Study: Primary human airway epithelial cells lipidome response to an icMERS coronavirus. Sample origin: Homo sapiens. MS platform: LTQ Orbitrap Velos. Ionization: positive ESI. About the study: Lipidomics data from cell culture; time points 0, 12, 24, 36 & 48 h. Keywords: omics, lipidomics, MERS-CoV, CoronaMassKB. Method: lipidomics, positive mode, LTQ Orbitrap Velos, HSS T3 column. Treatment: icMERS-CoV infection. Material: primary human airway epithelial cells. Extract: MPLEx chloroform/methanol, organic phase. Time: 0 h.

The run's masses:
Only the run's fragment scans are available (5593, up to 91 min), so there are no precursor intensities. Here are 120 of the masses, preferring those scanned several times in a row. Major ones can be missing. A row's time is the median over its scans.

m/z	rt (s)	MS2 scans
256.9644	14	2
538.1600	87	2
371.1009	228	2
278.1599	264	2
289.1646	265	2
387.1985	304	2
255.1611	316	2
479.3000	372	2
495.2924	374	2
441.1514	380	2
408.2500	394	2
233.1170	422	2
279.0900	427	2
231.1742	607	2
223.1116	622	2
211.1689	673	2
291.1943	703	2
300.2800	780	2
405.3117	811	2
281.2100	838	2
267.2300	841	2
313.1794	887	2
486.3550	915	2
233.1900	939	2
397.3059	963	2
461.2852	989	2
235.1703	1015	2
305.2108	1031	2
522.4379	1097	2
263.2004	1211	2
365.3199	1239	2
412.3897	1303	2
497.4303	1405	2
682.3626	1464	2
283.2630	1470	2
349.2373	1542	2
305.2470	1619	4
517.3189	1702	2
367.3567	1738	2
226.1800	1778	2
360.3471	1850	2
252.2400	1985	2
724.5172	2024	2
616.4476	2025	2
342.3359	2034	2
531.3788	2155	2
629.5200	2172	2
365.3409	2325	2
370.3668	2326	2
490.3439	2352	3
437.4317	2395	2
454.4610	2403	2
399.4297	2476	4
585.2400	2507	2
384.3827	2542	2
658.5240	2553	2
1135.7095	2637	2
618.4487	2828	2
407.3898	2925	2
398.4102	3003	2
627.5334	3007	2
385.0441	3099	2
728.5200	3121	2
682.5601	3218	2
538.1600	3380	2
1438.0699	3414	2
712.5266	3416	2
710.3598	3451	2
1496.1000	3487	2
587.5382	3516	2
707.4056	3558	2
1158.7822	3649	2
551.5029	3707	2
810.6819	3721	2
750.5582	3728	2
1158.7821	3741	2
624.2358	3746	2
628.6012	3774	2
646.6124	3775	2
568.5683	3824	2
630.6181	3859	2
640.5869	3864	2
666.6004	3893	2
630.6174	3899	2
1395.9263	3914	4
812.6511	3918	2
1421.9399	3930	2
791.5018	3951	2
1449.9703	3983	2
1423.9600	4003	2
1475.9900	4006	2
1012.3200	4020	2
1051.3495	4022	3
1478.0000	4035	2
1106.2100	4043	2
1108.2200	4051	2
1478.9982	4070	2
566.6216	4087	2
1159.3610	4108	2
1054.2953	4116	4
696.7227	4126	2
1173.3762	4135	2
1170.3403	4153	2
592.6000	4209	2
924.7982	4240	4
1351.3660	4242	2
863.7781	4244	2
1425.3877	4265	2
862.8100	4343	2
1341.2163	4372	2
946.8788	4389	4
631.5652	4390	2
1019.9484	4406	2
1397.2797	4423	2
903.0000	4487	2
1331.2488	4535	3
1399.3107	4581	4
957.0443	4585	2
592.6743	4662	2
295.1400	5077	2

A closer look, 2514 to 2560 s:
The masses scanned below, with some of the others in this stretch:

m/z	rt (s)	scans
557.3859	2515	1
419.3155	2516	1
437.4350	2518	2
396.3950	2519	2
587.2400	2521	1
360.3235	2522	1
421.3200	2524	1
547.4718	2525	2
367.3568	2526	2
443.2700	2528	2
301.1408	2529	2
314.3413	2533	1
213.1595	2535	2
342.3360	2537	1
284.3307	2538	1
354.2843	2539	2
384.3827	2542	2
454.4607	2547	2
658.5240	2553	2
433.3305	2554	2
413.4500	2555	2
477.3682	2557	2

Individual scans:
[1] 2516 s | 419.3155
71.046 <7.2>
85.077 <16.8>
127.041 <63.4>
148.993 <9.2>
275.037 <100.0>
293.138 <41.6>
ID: Tentative composition C26H43O4+. A better scan would help confirm this. Some main peaks are unassigned, so the spectrum may be mixed.

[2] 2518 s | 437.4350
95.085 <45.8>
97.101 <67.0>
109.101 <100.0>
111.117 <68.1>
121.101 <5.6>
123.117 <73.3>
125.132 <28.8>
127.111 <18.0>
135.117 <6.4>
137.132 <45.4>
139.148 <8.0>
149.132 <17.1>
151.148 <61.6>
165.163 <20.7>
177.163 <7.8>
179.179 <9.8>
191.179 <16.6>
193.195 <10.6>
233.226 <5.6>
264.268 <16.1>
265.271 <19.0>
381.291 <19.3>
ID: Likely formula C29H56O2 ([M+H]+, ion C29H57O2+). (p = 0.86).
Peak assignments:
m/z 233.226 C17H29+
m/z 193.195 C14H25+
m/z 191.179 C14H23+
m/z 179.179 C13H23+
m/z 177.163 C13H21+
m/z 165.163 C12H21+
m/z 151.148 C11H19+
m/z 149.132 C11H17+
m/z 139.148 C10H19+
m/z 137.132 C10H17+
m/z 135.117 C10H15+
m/z 127.111 C8H15O+
m/z 125.132 C9H17+
m/z 123.117 C9H15+
m/z 121.101 C9H13+
m/z 111.117 C8H15+
m/z 109.101 C8H13+
m/z 97.101 C7H13+
m/z 95.085 C7H11+

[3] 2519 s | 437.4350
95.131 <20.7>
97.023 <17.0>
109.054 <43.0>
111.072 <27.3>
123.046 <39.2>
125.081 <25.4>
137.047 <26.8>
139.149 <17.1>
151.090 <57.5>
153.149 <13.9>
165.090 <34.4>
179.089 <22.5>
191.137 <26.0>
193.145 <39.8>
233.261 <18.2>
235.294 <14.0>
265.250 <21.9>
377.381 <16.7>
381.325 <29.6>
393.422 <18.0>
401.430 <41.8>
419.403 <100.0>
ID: Composition C29H57O2+; not identified further. A better scan would help confirm this. Some main peaks are unassigned, so the spectrum may be mixed.

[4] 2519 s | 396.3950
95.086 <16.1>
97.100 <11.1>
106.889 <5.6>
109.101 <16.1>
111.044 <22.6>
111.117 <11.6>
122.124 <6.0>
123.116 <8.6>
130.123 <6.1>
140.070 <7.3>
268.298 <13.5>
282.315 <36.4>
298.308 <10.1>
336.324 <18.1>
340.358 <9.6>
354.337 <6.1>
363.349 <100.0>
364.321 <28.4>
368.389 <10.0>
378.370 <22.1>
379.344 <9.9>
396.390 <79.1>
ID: Fragments with one fitting formula: 130.123 C7H16NO+, 123.116 C9H15+, 111.117 C8H15+, 111.044 C6H7O2+, 109.101 C8H13+, 97.100 C7H13+, 95.086 C7H11+.

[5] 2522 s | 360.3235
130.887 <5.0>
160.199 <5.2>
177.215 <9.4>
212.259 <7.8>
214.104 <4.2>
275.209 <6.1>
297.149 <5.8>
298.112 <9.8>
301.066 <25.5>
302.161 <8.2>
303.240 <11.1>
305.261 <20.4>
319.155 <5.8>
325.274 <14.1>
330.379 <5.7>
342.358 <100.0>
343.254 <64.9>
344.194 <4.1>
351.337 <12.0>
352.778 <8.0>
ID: Composition C22H43NNaO+; not identified further. This ion alone may not settle the call.

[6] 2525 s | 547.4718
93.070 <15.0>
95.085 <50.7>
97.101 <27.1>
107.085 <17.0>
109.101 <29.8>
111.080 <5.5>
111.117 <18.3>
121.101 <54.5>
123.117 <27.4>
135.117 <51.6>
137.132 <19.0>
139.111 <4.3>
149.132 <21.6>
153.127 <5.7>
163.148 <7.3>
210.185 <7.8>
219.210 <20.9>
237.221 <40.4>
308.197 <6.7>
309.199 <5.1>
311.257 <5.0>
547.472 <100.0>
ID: Likely formula C35H64O5 ([M+H-H2O]+, ion C35H63O4+). (p = 0.91). Likely class: Glycerolipids.
Peak assignments:
m/z 547.472 C35H63O4+ (precursor)
m/z 311.257 C19H35O3+
m/z 308.197 C18H28O4+•
m/z 237.221 C16H29O+
m/z 219.210 C16H27+
m/z 163.148 C12H19+
m/z 153.127 C10H17O+
m/z 149.132 C11H17+
m/z 139.111 C9H15O+
m/z 137.132 C10H17+
m/z 135.117 C10H15+
m/z 123.117 C9H15+
m/z 121.101 C9H13+
m/z 111.117 C8H15+
m/z 111.080 C7H11O+
m/z 109.101 C8H13+
m/z 107.085 C8H11+
m/z 97.101 C7H13+
m/z 95.085 C7H11+
m/z 93.070 C7H9+

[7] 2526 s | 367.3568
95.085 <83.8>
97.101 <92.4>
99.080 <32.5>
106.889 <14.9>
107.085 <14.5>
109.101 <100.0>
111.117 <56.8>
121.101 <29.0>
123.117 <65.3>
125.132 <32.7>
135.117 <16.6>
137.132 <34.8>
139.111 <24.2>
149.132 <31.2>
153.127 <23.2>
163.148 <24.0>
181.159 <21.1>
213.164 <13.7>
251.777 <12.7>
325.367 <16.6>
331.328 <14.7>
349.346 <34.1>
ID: A weak lead: FA 24:1, C24H46O2, [M+H]+. (p = 0.58).
Peak assignments:
m/z 349.346 C24H45O+ loss of H2O
m/z 181.159 C12H21O+
m/z 163.148 C12H19+
m/z 153.127 C10H17O+
m/z 149.132 C11H17+
m/z 139.111 C9H15O+
m/z 137.132 C10H17+
m/z 135.117 C10H15+
m/z 125.132 C9H17+
m/z 123.117 C9H15+
m/z 121.101 C9H13+
m/z 111.117 C8H15+
m/z 109.101 C8H13+
m/z 107.085 C8H11+
m/z 99.080 C6H11O+
m/z 97.101 C7H13+
m/z 95.085 C7H11+

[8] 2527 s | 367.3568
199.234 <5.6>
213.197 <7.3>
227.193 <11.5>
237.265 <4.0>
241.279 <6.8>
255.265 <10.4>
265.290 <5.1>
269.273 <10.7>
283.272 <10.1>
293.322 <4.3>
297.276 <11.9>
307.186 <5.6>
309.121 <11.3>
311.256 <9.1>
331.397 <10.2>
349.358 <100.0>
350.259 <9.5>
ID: Tentative composition C24H47O2+. Some main peaks are unassigned, so the spectrum may be mixed.

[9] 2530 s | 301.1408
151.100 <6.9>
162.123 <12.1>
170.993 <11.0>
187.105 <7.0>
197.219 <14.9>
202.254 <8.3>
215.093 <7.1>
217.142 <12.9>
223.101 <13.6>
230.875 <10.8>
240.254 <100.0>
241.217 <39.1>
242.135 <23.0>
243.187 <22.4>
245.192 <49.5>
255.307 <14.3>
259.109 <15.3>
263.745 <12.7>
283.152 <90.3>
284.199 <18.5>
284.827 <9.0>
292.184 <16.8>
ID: Tentative composition C16H22NaO4+. Some main peaks are unassigned, so the spectrum may be mixed.

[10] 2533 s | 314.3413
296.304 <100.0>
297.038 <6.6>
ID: Tentative composition C20H44NO+.

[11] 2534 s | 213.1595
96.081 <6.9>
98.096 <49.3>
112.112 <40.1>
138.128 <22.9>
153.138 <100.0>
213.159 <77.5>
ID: Likely formula C11H20N2O2 ([M+H]+, ion C11H21N2O2+). (p = 0.90).
Peak assignments:
m/z 213.159 C11H21N2O2+ (precursor)
m/z 153.138 C9H17N2+ loss of C2H4O2
m/z 138.128 C9H16N+ loss of C2H5NO2
m/z 112.112 C7H14N+
m/z 98.096 C6H12N+
m/z 96.081 C6H10N+

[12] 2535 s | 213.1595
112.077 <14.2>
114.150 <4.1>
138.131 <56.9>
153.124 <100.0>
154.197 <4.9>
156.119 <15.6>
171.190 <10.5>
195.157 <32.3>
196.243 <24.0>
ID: Tentative composition C11H21N2O2+. Some main peaks are unassigned, so the spectrum may be mixed.

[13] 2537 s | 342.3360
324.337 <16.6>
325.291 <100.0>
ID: Tentative composition C21H44NO2+. Some main peaks are unassigned, so the spectrum may be mixed.

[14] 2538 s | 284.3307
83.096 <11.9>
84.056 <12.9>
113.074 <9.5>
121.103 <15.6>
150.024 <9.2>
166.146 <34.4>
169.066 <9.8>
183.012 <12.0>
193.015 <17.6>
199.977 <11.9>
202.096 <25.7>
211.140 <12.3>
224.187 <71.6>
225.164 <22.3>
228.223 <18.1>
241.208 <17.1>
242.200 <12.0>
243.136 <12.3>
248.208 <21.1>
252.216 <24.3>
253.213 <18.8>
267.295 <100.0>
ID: Tentative composition C19H42N+.

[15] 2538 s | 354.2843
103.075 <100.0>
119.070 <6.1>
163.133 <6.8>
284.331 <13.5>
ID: Tentative composition C17H40NO6+. (p = 0.68). Likely class: Organooxygen compounds.
Ranked candidates for C17H36O6 [M+NH4]+:
0.31 CCCCOCCOCCOCOCCOCCOCCCC
0.69 not listed
Peak assignments:
m/z 163.133 C8H19O3+
m/z 119.070 C5H11O3+
m/z 103.075 C5H11O2+

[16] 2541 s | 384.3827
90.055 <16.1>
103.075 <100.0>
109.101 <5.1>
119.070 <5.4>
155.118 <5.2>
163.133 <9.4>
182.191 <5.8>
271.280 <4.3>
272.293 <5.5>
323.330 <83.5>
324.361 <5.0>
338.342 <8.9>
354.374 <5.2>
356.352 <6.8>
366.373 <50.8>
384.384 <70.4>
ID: Likely formula C24H49NO2 ([M+H]+, ion C24H50NO2+). (p = 0.84).
Peak assignments:
m/z 384.384 C24H50NO2+ (precursor)
m/z 366.373 C24H48NO+ loss of H2O
m/z 356.352 C22H46NO2+ loss of C2H4
m/z 354.374 C23H48NO+ loss of CH2O
m/z 338.342 C22H44NO+ loss of C2H6O
m/z 324.361 C22H46N+ loss of C2H4O2
m/z 323.330 C22H43O+ loss of C2H7NO
m/z 272.293 C17H38NO+
m/z 182.191 C12H24N+
m/z 109.101 C8H13+
m/z 103.075 C5H11O2+
m/z 90.055 C3H8NO2+

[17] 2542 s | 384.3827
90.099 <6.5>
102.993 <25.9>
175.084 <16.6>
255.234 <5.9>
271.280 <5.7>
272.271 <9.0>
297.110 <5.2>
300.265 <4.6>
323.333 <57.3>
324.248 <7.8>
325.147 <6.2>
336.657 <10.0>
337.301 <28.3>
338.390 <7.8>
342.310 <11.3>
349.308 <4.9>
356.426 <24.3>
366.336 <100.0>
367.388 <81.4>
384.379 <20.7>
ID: Tentative composition C24H50NO2+. Some main peaks are unassigned, so the spectrum may be mixed.

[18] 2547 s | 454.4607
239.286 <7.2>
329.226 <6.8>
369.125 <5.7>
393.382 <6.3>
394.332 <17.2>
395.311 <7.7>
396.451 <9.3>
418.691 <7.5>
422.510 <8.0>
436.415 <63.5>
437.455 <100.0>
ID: Tentative composition C29H60NO2+. A better scan would help confirm this.

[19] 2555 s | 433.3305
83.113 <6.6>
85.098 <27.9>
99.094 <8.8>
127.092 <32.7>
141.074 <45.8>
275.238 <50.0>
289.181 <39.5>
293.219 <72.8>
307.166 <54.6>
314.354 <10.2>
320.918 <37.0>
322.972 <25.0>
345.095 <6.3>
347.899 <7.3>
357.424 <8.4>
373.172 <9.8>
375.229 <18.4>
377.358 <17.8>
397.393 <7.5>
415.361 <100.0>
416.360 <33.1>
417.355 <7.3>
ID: Tentative composition C27H45O4+. Some main peaks are unassigned, so the spectrum may be mixed.

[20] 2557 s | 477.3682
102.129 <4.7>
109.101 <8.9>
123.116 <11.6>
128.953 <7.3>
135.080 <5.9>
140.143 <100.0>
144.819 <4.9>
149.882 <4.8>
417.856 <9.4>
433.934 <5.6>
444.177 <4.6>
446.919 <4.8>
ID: Composition C28H49N2O4+; not identified further. (p = 0.90).
Ranked candidates for C28H48N2O4 [M+H]+:
0.16 CCN(CC(O)COc1ccc(OCC(O)CN(CC)C2CCCCC2)cc1)C1CCCCC1
0.06 CC1(C)C=CCC(C)(C)N1C(CCCCCCCC(=O)O)(C(=O)O)N1C(C)(C)C=CCC1(C)C
0.05 CCC(C)(C)OOC(C)(C)CC(C)c1ccccc1CN(C(=O)O)C1CC(C)(C)NC(C)(C)C1
0.73 not listed
Peak assignments:
m/z 140.143 C9H18N+
m/z 135.080 C9H11O+
m/z 123.116 C9H15+
m/z 109.101 C8H13+

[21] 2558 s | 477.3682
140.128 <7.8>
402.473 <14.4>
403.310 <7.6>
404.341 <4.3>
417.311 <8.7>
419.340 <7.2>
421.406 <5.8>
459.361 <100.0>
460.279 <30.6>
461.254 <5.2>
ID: Tentative composition C28H49N2O4+. A better scan would help confirm this.

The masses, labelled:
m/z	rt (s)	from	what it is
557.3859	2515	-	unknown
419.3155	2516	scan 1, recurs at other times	tentatively C26H43O4+ (the spectrum may be mixed) (perhaps background, or a peak's tail)
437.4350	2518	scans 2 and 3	probably C29H56O2 [M+H]+
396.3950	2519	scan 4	unknown
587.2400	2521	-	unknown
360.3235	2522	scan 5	probably C22H43NNaO+
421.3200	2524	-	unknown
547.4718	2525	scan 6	probably C35H64O5 [M+H-H2O]+
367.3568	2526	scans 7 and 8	tentatively FA 24:1, C24H46O2 [M+H]+
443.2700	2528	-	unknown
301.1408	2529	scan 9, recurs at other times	tentatively C16H22NaO4+ (the spectrum may be mixed) (perhaps background, or a peak's tail)
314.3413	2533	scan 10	tentatively C20H44NO+
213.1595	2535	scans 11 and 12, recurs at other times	probably C11H20N2O2 [M+H]+ (perhaps background, or a peak's tail)
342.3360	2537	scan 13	tentatively C21H44NO2+ (the spectrum may be mixed)
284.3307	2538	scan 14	tentatively C19H42N+
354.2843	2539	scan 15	tentatively C17H40NO6+
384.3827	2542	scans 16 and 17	probably C24H49NO2 [M+H]+
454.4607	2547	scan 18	tentatively C29H60NO2+
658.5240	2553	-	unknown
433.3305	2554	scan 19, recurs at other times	tentatively C27H45O4+ (the spectrum may be mixed) (perhaps background, or a peak's tail)
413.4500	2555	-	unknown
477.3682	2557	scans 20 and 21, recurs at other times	C28H49N2O4+ (perhaps background, or a peak's tail)